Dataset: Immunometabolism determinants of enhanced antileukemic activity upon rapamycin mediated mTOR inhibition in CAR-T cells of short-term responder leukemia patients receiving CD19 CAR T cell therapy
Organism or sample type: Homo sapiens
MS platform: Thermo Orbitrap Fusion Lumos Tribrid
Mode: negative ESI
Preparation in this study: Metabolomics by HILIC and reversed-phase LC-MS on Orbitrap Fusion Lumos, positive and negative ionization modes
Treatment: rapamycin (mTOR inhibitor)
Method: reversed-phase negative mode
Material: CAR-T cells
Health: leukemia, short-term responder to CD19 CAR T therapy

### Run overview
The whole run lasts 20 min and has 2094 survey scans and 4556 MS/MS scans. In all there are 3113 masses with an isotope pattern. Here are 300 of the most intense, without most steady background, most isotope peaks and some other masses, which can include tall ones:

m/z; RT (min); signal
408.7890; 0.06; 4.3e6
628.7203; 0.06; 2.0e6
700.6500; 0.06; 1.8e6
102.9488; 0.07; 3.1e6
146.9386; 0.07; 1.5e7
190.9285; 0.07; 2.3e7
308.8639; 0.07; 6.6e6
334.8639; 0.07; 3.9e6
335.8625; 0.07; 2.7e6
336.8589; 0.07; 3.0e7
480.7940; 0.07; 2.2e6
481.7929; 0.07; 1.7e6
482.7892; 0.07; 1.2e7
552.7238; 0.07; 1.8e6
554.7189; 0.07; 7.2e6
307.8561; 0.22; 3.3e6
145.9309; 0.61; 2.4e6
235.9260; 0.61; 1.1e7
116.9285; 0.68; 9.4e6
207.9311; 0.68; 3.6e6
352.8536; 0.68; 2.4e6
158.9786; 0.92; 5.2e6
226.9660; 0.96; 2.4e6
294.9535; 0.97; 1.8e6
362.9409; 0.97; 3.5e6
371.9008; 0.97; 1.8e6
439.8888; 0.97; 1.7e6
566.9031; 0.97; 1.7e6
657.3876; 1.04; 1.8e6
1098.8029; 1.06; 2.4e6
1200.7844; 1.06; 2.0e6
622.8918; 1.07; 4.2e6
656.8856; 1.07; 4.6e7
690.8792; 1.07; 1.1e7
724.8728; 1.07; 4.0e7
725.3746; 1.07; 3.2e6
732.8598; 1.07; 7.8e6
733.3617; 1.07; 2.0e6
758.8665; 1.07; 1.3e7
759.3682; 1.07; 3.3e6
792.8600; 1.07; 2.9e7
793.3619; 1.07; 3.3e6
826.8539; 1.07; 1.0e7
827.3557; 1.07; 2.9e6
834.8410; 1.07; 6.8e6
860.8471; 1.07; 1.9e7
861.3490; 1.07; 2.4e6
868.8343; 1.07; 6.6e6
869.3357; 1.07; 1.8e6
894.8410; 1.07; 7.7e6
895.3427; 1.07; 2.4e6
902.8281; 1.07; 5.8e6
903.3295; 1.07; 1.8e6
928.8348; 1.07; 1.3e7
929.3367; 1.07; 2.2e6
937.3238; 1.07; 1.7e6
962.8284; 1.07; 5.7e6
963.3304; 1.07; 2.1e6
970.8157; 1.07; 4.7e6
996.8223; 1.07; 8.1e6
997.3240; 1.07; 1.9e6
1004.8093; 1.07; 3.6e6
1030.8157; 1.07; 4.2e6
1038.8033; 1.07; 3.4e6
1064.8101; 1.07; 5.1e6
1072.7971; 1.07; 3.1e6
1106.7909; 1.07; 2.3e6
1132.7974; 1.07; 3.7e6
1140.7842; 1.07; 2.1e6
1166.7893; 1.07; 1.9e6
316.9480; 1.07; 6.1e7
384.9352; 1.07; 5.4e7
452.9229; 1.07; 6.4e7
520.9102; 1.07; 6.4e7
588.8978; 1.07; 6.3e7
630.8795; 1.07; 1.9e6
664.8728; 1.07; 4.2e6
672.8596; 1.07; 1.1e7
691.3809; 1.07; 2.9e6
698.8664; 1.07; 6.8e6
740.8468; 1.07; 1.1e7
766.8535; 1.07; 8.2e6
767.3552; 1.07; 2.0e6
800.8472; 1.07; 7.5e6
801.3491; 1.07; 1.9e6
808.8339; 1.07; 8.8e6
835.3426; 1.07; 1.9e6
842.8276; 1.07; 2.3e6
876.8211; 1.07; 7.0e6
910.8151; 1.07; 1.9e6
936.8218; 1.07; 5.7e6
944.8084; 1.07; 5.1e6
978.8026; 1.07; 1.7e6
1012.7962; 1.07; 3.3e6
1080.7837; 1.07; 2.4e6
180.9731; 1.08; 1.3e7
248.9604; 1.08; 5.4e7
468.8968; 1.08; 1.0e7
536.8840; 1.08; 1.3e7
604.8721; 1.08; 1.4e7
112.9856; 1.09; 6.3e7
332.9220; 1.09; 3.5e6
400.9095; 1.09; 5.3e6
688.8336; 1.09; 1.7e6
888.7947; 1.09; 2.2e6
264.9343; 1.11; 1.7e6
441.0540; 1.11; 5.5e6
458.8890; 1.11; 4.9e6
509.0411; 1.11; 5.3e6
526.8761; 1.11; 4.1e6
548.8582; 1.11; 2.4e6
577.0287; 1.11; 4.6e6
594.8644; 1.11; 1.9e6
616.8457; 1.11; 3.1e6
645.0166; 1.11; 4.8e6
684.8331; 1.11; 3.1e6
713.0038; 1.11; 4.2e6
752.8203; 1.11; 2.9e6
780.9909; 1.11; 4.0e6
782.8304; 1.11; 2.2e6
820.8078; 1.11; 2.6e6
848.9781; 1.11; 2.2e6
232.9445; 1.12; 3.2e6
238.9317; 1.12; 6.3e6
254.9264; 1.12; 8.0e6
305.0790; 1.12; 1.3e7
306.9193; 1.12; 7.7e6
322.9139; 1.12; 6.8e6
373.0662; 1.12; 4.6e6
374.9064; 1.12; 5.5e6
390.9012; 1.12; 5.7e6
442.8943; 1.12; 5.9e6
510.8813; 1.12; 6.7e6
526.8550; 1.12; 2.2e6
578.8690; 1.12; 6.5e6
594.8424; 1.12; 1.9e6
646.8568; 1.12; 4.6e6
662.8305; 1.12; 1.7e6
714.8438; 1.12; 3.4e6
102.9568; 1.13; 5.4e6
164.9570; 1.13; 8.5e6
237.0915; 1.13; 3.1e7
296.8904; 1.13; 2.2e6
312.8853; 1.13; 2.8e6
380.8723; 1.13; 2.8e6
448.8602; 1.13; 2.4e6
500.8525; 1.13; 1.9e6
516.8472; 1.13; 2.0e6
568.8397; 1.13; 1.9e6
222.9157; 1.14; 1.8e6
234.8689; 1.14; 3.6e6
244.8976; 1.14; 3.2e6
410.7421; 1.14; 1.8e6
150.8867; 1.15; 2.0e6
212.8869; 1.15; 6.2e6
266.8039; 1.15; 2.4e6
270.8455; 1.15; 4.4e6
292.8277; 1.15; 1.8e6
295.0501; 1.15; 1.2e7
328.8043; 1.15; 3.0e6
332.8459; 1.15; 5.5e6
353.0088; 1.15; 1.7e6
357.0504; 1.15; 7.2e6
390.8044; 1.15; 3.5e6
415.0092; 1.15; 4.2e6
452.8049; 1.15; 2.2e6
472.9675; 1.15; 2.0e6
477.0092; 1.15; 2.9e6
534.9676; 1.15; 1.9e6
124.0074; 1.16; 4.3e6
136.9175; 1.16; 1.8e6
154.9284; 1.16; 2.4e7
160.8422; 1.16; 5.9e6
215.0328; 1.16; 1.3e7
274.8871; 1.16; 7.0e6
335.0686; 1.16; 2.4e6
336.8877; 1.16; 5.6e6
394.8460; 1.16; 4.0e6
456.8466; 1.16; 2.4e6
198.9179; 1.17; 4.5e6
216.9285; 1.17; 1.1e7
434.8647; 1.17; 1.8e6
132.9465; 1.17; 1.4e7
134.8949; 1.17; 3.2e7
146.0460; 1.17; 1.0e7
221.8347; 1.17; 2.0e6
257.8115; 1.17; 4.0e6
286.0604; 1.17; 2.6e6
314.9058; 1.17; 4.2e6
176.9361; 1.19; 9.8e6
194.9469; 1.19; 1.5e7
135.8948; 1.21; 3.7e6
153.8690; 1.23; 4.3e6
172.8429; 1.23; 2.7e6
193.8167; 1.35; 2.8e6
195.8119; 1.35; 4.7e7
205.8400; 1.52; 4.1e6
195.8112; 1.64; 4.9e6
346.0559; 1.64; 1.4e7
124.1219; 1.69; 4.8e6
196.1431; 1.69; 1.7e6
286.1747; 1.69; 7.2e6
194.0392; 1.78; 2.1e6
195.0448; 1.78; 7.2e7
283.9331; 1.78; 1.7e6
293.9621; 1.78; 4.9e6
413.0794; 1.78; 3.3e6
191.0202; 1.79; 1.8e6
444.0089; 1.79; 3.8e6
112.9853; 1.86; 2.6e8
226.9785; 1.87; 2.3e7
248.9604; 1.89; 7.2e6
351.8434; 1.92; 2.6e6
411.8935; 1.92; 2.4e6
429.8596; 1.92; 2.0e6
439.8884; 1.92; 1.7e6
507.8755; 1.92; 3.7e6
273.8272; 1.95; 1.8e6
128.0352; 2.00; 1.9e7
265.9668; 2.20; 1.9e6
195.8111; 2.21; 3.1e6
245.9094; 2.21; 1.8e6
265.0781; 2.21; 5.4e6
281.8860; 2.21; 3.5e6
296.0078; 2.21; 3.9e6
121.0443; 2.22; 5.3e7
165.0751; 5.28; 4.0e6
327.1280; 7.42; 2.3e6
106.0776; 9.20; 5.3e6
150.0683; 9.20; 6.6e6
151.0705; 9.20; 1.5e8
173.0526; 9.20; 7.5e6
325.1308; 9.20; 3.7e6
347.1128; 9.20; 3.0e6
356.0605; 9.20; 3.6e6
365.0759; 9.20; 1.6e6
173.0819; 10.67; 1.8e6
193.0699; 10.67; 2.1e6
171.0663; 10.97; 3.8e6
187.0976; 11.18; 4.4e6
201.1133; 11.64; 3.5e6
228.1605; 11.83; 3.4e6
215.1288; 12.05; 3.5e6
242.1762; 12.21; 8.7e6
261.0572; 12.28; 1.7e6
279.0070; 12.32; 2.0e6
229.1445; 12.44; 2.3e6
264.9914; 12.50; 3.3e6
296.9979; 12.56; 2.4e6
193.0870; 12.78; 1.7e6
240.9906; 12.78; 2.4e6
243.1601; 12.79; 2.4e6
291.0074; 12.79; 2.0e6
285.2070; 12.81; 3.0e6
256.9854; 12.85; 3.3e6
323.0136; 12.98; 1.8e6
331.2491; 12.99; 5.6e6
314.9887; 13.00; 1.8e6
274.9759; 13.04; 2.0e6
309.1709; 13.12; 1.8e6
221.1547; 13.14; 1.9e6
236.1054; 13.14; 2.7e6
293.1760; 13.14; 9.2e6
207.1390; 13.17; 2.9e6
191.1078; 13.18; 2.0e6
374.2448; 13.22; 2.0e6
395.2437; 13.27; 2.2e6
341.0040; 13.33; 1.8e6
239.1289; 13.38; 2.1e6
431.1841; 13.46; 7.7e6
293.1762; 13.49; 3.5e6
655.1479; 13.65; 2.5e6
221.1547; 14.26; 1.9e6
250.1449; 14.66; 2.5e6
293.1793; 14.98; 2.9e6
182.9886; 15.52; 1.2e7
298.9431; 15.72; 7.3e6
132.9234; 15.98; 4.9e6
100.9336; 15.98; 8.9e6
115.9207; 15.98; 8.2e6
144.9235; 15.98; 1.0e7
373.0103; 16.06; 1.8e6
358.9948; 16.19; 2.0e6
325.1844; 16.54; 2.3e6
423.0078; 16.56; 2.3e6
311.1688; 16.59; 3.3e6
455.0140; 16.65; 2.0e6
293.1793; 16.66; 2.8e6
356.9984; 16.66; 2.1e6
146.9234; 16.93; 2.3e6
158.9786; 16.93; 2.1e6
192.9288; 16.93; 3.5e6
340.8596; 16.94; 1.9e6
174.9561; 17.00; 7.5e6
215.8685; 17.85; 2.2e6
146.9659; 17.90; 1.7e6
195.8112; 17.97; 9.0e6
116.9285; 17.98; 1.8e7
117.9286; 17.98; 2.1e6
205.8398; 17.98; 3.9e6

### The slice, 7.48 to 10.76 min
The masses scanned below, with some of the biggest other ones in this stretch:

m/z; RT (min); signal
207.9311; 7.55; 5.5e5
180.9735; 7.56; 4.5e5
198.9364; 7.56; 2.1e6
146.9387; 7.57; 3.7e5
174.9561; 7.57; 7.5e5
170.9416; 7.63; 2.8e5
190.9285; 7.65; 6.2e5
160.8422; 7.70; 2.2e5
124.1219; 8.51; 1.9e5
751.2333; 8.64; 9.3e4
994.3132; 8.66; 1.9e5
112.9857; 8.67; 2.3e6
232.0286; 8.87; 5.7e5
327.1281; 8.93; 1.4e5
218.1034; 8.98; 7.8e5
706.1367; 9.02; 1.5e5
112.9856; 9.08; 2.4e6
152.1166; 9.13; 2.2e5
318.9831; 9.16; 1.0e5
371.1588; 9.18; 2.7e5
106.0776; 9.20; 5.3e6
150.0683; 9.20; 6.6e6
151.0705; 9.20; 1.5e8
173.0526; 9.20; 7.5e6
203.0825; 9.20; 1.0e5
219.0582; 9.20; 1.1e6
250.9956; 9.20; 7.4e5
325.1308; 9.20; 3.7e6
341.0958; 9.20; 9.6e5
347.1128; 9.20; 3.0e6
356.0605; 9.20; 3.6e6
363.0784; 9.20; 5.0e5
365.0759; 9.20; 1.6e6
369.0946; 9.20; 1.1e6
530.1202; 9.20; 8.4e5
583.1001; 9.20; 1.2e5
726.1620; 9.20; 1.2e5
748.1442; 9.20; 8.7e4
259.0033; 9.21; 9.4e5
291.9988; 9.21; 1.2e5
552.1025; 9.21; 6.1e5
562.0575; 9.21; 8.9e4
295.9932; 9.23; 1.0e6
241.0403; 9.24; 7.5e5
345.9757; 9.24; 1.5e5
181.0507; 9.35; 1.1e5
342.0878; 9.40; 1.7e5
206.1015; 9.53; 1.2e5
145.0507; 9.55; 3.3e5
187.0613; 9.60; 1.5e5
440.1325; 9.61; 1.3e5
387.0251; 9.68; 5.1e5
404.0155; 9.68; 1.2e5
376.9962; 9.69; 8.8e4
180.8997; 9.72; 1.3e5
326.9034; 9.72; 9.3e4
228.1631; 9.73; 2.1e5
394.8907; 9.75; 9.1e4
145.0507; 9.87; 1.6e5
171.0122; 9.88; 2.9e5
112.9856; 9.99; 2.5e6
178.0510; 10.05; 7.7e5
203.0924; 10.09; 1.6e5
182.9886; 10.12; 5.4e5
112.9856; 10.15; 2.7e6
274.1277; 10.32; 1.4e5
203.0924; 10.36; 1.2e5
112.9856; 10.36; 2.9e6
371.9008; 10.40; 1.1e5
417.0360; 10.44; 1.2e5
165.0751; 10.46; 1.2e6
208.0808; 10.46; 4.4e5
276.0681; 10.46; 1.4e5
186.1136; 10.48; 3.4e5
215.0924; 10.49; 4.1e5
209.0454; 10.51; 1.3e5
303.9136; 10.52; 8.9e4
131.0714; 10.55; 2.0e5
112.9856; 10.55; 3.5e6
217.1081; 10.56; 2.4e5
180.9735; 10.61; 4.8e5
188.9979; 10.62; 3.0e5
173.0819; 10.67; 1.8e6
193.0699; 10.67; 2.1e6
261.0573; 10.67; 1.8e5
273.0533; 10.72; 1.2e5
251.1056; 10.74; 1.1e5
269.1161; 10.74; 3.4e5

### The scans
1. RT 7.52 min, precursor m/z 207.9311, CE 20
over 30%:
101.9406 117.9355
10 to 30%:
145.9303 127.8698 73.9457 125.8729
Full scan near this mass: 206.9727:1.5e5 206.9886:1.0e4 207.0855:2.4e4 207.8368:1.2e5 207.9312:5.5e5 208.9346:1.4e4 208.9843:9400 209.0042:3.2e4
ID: Reads as inorganic or metal-containing ion. (p = 0.80)

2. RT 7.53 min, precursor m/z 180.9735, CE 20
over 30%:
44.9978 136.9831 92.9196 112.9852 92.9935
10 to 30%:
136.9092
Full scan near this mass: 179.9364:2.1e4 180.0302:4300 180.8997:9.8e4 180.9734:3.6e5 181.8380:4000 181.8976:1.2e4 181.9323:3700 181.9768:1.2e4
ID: Reads as inorganic or metal-containing ion. (p = 0.80)

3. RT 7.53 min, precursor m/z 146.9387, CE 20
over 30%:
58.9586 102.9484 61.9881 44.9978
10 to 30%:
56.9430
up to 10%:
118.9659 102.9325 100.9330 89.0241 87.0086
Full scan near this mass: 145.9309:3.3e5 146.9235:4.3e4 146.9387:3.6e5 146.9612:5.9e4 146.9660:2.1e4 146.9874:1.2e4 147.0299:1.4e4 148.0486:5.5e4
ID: Precursor loses CO2 to 102.9484. Formula: undetermined. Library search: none.

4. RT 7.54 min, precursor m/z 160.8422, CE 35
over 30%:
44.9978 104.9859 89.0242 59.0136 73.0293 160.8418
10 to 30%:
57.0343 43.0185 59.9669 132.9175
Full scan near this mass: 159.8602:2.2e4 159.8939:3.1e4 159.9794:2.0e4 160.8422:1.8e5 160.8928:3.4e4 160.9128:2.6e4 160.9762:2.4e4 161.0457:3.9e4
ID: Formula: undetermined. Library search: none.

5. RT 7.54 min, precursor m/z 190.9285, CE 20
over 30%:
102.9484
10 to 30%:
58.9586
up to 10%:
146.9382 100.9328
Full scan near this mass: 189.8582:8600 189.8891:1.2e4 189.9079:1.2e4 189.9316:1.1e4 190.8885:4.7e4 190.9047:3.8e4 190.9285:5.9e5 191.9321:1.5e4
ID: Reads as inorganic or metal-containing ion. (p = 0.80)

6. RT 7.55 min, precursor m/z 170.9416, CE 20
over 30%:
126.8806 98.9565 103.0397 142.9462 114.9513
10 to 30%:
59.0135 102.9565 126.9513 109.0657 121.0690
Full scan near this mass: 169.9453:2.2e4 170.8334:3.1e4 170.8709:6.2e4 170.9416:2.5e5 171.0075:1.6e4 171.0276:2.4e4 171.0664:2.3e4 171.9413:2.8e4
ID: Reads as inorganic or metal-containing ion. (p = 0.80)

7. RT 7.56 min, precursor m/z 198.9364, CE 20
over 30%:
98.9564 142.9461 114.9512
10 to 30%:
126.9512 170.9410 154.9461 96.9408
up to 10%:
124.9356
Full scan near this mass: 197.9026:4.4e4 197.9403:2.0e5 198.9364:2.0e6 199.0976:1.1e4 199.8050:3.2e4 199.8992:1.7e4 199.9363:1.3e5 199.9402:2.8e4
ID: Reads as inorganic or metal-containing ion. (p = 0.80)

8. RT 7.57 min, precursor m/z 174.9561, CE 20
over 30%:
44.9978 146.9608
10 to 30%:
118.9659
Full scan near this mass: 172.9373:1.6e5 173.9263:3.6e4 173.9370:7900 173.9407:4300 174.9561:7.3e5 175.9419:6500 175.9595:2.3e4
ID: Reads as inorganic or metal-containing ion. (p = 0.80)

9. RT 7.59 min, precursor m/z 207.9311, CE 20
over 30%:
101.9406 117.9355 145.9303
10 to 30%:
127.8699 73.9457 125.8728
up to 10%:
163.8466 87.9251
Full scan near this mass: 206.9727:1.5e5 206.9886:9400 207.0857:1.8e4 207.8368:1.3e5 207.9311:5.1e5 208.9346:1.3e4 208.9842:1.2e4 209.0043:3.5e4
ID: Reads as inorganic or metal-containing ion. (p = 0.80)

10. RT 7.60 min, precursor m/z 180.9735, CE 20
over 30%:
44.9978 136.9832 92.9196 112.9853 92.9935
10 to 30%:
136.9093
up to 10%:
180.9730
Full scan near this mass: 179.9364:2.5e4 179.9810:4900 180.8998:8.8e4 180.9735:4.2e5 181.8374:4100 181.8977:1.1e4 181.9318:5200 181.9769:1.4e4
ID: Reads as inorganic or metal-containing ion. (p = 0.80)

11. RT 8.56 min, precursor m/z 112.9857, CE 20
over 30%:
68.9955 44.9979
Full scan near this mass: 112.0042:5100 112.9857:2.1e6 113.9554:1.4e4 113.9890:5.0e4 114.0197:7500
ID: Likely Trifluoroacetic acid, O=C(O)C(F)(F)F (C2HF3O2, [M-H]-). (p = 0.81).
Fragment ions: 68.9955: CF3- (CO2 lost)
Ranked candidates for C2HF3O2 [M-H]-: Trifluoroacetic acid, O=C(O)C(F)(F)F: 81%; none of these: 19%

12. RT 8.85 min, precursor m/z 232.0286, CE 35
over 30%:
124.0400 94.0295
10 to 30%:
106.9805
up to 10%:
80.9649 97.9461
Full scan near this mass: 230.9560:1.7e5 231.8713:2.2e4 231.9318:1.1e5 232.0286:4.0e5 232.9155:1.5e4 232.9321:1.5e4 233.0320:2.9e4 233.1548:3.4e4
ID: Composition C8H10NO5S-; not identified further. (p = 1.00).
Fragment ions: 124.0400: C6H6NO2- (C2H4O3S lost); 106.9805: C2H3O3S- (C6H7NO2 lost); 94.0295: C5H4NO- (C3H6O4S lost); 80.9649: HO3S- (C8H9NO2 lost)

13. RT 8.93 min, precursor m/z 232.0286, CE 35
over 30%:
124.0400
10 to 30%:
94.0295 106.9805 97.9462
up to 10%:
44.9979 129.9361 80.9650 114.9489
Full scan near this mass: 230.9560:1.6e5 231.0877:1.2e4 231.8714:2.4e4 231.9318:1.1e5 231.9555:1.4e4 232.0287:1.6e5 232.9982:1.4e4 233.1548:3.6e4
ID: Composition C8H10NO5S-; not identified further. (p = 1.00).
Fragment ions: 124.0400: C6H6NO2- (C2H4O3S lost); 106.9805: C2H3O3S- (C6H7NO2 lost); 94.0295: C5H4NO- (C3H6O4S lost); 80.9650: HO3S- (C8H9NO2 lost); 44.9979: CHO2- (C7H9NO3S lost)

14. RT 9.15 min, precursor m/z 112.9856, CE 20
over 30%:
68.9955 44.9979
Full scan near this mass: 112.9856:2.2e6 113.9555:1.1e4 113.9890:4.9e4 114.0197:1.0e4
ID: Likely Trifluoroacetic acid, O=C(O)C(F)(F)F (C2HF3O2, [M-H]-). (p = 0.81).
Fragment ions: 68.9955: CF3- (CO2 lost)
Ranked candidates for C2HF3O2 [M-H]-: Trifluoroacetic acid, O=C(O)C(F)(F)F: 81%; none of these: 19%

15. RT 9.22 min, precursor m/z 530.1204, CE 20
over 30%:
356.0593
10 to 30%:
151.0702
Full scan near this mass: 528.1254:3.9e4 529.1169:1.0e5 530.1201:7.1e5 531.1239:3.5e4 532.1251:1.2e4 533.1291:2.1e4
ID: Tentative formulas, best first: C27H20N3O9- 0.43. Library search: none.

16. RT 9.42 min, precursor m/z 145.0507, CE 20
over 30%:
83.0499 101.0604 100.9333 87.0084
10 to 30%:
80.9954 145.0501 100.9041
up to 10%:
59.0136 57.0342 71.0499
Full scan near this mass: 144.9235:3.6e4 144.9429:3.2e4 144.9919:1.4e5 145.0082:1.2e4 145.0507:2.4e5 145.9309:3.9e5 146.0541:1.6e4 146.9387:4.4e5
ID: Composition C6H9O4-; not identified further. (p = 1.00).
Fragment ions: 145.0501: precursor; 101.0604: C5H9O2- (CO2 lost); 87.0084: C3H3O3- (C3H6O lost); 83.0499: C5H7O- (CH2O3 lost); 71.0499: C4H7O- (C2H2O3 lost); 59.0136: C2H3O2- (C4H6O2 lost); 57.0342: C3H5O- (C3H4O3 lost)

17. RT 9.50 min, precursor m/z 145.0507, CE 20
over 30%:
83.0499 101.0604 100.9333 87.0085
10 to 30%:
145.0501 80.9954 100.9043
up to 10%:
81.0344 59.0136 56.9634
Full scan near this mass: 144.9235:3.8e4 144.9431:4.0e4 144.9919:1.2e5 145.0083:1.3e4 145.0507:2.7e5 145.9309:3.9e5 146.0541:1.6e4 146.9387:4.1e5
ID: Composition C6H9O4-; not identified further. (p = 1.00).
Fragment ions: 145.0501: precursor; 101.0604: C5H9O2- (CO2 lost); 87.0085: C3H3O3- (C3H6O lost); 83.0499: C5H7O- (CH2O3 lost); 81.0344: C5H5O- (CH2O2 + H2O lost); 59.0136: C2H3O2- (C4H6O2 lost)

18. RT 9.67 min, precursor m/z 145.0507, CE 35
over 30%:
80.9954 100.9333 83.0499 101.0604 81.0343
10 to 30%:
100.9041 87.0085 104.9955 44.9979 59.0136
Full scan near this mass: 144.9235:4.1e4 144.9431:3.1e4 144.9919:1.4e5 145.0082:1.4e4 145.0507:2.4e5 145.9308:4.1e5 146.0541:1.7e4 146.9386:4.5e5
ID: Composition C6H9O4-; not identified further. (p = 1.00) The spectrum may be mixed.
Fragment ions: 101.0604: C5H9O2- (CO2 lost); 87.0085: C3H3O3- (C3H6O lost); 83.0499: C5H7O- (CH2O3 lost); 81.0343: C5H5O- (CH2O2 + H2O lost); 59.0136: C2H3O2- (C4H6O2 lost); 44.9979: CHO2- (C5H8O2 lost)

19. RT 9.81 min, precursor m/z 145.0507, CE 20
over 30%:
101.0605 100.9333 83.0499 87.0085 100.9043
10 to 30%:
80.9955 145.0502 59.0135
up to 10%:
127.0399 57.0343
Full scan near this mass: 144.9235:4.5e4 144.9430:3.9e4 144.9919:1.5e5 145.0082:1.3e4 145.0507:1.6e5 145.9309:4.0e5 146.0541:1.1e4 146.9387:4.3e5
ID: Composition C6H9O4-; not identified further. (p = 1.00).
Fragment ions: 145.0502: precursor; 127.0399: C6H7O3- (H2O lost); 101.0605: C5H9O2- (CO2 lost); 87.0085: C3H3O3- (C3H6O lost); 83.0499: C5H7O- (CH2O3 lost); 59.0135: C2H3O2- (C4H6O2 lost); 57.0343: C3H5O- (C3H4O3 lost)

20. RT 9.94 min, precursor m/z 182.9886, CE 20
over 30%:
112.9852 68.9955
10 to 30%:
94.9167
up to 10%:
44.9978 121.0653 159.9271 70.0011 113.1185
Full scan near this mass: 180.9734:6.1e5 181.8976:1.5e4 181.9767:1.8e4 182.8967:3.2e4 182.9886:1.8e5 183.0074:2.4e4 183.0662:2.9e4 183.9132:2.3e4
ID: Composition C3HF6O2-; not identified further. (p = 0.92).
Fragment ions: 112.9852: C2F3O2- (CHF3 lost); 68.9955: CF3- (C2HF3O2 lost); 44.9978: CHO2- (C2F6 lost)

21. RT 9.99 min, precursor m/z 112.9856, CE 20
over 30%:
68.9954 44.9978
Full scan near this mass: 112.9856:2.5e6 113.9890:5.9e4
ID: Composition C2F3O2-; not identified further. Possibly formed in the source. (p = 0.98).
Fragment ions: 68.9954: CF3- (CO2 lost)

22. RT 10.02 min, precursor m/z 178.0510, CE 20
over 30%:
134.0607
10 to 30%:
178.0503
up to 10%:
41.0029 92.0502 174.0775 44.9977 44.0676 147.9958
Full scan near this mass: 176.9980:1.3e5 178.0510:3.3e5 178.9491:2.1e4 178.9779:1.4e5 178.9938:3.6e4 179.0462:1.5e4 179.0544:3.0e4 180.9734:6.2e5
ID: [M-H]- of C9H9NO3; best candidate, uncertain: 4-Acetamidobenzoic acid, CC(=O)Nc1ccc(C(=O)O)cc1. (p = 0.64).
Fragment ions: 178.0503: precursor; 134.0607: C8H8NO- (CO2 lost); 92.0502: C6H6N- (C3H2O3 lost); 44.9977: CHO2- (C8H7NO lost); 41.0029: C2HO- (C7H7NO2 lost)
Ranked candidates for C9H9NO3 [M-H]-: 4-Acetamidobenzoic acid, CC(=O)Nc1ccc(C(=O)O)cc1: 64%; N-Acetylanthranilic acid, CC(=O)Nc1ccccc1C(=O)O: 6%; none of these: 30%

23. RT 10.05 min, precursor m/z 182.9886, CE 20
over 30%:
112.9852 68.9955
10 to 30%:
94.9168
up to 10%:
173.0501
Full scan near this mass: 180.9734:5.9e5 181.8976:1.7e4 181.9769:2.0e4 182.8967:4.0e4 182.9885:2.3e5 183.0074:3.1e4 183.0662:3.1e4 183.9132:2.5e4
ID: Composition C3HF6O2-; not identified further. (p = 0.99). Likely class: Organooxygen compounds.
Fragment ions: 112.9852: C2F3O2- (CHF3 lost); 68.9955: CF3- (C2HF3O2 lost)

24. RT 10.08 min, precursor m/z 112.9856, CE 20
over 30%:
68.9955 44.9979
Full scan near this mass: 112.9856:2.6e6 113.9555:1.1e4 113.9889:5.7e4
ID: Composition C2F3O2-; not identified further. Possibly formed in the source. (p = 0.98).
Fragment ions: 68.9955: CF3- (CO2 lost)

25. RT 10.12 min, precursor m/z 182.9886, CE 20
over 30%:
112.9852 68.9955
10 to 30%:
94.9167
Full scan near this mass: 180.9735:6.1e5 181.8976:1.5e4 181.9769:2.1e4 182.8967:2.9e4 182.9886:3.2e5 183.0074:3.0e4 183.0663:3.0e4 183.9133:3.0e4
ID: Composition C3HF6O2-; not identified further. (p = 0.99). Likely class: Organooxygen compounds.
Fragment ions: 112.9852: C2F3O2- (CHF3 lost); 68.9955: CF3- (C2HF3O2 lost)

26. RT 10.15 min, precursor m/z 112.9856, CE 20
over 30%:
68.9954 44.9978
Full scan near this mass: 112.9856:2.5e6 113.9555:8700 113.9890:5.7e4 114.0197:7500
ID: Composition C2F3O2-; not identified further. Possibly formed in the source. (p = 0.98).
Fragment ions: 68.9954: CF3- (CO2 lost)

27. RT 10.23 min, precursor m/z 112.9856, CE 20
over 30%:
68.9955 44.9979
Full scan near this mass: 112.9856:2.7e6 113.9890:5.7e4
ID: Composition C2F3O2-; not identified further. Possibly formed in the source. (p = 0.98).
Fragment ions: 68.9955: CF3- (CO2 lost)

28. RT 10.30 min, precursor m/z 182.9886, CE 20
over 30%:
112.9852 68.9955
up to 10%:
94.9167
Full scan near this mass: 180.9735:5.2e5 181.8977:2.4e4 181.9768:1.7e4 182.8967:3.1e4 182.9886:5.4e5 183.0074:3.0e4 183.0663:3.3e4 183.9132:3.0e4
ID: Composition C3HF6O2-; not identified further. (p = 0.99). Likely class: Organooxygen compounds.
Fragment ions: 112.9852: C2F3O2- (CHF3 lost); 68.9955: CF3- (C2HF3O2 lost)

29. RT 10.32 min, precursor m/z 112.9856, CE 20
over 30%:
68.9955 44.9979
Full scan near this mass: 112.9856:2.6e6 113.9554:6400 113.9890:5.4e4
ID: Composition C2F3O2-; not identified further. Possibly formed in the source. (p = 0.98).
Fragment ions: 68.9955: CF3- (CO2 lost)

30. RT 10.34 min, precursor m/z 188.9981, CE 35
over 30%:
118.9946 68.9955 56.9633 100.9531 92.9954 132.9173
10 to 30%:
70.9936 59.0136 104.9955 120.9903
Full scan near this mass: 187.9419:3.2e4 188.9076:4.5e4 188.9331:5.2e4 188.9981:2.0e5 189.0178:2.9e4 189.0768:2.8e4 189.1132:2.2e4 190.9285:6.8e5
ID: Best ion formula, uncertain: C5H2F5O2-. (p = 0.51) The spectrum may be mixed.
Fragment ions: 120.9903: C4F3O- (CH2F2O lost); 118.9946: C4HF2O2- (CHF3 lost); 104.9955: C4F3- (CH2F2O2 lost); 92.9954: C3F3- (C2H2F2O2 lost); 70.9936: C3FO- (C2H2F4O lost); 68.9955: CF3- (C4H2F2O2 lost)

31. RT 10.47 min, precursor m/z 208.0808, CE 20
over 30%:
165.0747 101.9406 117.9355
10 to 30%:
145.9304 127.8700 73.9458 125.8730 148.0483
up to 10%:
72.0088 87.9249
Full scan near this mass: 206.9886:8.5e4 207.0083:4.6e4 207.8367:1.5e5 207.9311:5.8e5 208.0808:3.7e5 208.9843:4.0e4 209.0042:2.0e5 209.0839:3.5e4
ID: Precursor loses HNCO to 165.0747. Formula: undetermined. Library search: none. The spectrum may be mixed.

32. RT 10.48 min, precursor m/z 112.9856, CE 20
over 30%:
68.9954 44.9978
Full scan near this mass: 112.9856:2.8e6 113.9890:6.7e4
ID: Composition C2F3O2-; not identified further. Possibly formed in the source. (p = 0.98).
Fragment ions: 68.9954: CF3- (CO2 lost)

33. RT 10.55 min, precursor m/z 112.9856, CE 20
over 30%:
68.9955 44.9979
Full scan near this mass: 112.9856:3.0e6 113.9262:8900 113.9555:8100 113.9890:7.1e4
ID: Composition C2F3O2-; not identified further. Possibly formed in the source. (p = 0.98).
Fragment ions: 68.9955: CF3- (CO2 lost)

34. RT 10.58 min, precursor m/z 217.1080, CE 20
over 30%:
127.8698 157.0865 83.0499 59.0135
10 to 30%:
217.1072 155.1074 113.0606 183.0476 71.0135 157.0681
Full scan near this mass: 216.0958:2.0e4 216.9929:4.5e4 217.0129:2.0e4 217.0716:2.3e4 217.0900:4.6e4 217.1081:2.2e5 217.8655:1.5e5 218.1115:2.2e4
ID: Composition C10H17O5-; not identified further. (p = 1.00). Likely class: Hydroxy acids and derivatives.
Fragment ions: 217.1072: precursor; 157.0865: C8H13O3- (C2H4O2 lost); 155.1074: C9H15O2- (CH2O3 lost); 113.0606: C6H9O2- (C4H8O3 lost); 83.0499: C5H7O- (C5H10O4 lost); 71.0135: C3H3O2- (C7H14O3 lost); 59.0135: C2H3O2- (C8H14O3 lost)

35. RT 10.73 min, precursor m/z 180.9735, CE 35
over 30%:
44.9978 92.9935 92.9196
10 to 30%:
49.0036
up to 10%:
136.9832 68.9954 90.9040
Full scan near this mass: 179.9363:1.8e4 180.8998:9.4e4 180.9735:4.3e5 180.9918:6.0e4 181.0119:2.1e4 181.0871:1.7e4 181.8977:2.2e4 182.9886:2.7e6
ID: Reads as inorganic or metal-containing ion. A better scan would help confirm this. (p = 0.78)

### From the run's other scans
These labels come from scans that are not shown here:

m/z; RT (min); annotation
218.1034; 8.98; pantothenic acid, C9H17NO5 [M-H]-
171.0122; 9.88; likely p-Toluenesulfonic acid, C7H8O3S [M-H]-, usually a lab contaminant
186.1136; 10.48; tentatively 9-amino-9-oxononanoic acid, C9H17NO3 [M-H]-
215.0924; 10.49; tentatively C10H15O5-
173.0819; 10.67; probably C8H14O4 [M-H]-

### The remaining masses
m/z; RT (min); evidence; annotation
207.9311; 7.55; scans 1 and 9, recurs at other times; probably an inorganic or metal-containing ion (perhaps background, or a peak's tail)
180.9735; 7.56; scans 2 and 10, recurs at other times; probably an inorganic or metal-containing ion (perhaps background, or a peak's tail)
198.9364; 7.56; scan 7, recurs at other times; probably an inorganic or metal-containing ion (perhaps background, or a peak's tail)
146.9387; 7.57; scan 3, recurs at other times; unassigned (perhaps background, or a peak's tail)
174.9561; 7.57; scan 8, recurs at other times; probably an inorganic or metal-containing ion (perhaps background, or a peak's tail)
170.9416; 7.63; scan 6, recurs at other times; probably an inorganic or metal-containing ion (perhaps background, or a peak's tail)
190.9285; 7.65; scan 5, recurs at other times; probably an inorganic or metal-containing ion (perhaps background, or a peak's tail)
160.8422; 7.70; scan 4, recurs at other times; unassigned (perhaps background, or a peak's tail)
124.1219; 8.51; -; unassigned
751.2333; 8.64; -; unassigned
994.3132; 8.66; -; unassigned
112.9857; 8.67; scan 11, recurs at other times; likely Trifluoroacetic acid, C2HF3O2 [M-H]-, usually a lab contaminant (perhaps background, or a peak's tail)
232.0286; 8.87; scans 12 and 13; C8H10NO5S-
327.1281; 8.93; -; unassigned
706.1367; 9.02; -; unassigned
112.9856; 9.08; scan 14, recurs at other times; likely Trifluoroacetic acid, C2HF3O2 [M-H]-, usually a lab contaminant (perhaps background, or a peak's tail)
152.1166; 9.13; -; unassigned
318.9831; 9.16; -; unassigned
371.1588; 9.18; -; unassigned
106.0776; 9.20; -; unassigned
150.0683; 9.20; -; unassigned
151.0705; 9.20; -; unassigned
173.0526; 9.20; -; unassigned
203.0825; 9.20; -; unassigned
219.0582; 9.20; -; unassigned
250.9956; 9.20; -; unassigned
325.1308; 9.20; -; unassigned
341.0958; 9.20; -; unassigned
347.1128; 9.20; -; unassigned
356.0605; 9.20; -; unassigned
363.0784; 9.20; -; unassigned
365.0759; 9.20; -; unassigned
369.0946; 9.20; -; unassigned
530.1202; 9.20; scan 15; unassigned
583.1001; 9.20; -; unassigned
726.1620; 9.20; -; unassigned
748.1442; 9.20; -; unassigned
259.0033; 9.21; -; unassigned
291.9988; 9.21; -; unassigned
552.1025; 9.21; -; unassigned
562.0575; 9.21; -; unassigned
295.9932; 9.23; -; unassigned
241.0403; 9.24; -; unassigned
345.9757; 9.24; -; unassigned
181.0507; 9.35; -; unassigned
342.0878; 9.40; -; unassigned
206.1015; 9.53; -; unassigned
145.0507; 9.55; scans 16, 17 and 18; C6H9O4-
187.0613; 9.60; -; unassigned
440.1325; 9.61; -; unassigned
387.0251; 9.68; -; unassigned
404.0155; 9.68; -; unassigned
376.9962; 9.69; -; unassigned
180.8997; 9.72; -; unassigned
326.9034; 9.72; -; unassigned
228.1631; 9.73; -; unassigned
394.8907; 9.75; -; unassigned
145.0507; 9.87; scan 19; C6H9O4-
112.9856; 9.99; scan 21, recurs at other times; C2F3O2- (perhaps background, or a peak's tail)
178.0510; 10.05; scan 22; tentatively 4-Acetamidobenzoic acid, C9H9NO3 [M-H]-
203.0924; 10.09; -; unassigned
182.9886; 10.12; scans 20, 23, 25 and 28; C3HF6O2-
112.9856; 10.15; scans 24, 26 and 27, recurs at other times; C2F3O2- (perhaps background, or a peak's tail)
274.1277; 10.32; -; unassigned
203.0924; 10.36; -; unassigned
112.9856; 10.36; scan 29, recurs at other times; C2F3O2- (perhaps background, or a peak's tail)
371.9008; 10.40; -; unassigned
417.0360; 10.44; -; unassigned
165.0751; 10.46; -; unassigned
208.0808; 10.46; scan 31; unassigned
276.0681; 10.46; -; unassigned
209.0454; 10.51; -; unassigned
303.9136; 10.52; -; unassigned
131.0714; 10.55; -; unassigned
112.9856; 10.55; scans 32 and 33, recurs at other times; C2F3O2- (perhaps background, or a peak's tail)
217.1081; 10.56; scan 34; C10H17O5-
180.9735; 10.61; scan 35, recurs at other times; probably an inorganic or metal-containing ion (perhaps background, or a peak's tail)
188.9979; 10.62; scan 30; tentatively C5H2F5O2- (the spectrum may be mixed)
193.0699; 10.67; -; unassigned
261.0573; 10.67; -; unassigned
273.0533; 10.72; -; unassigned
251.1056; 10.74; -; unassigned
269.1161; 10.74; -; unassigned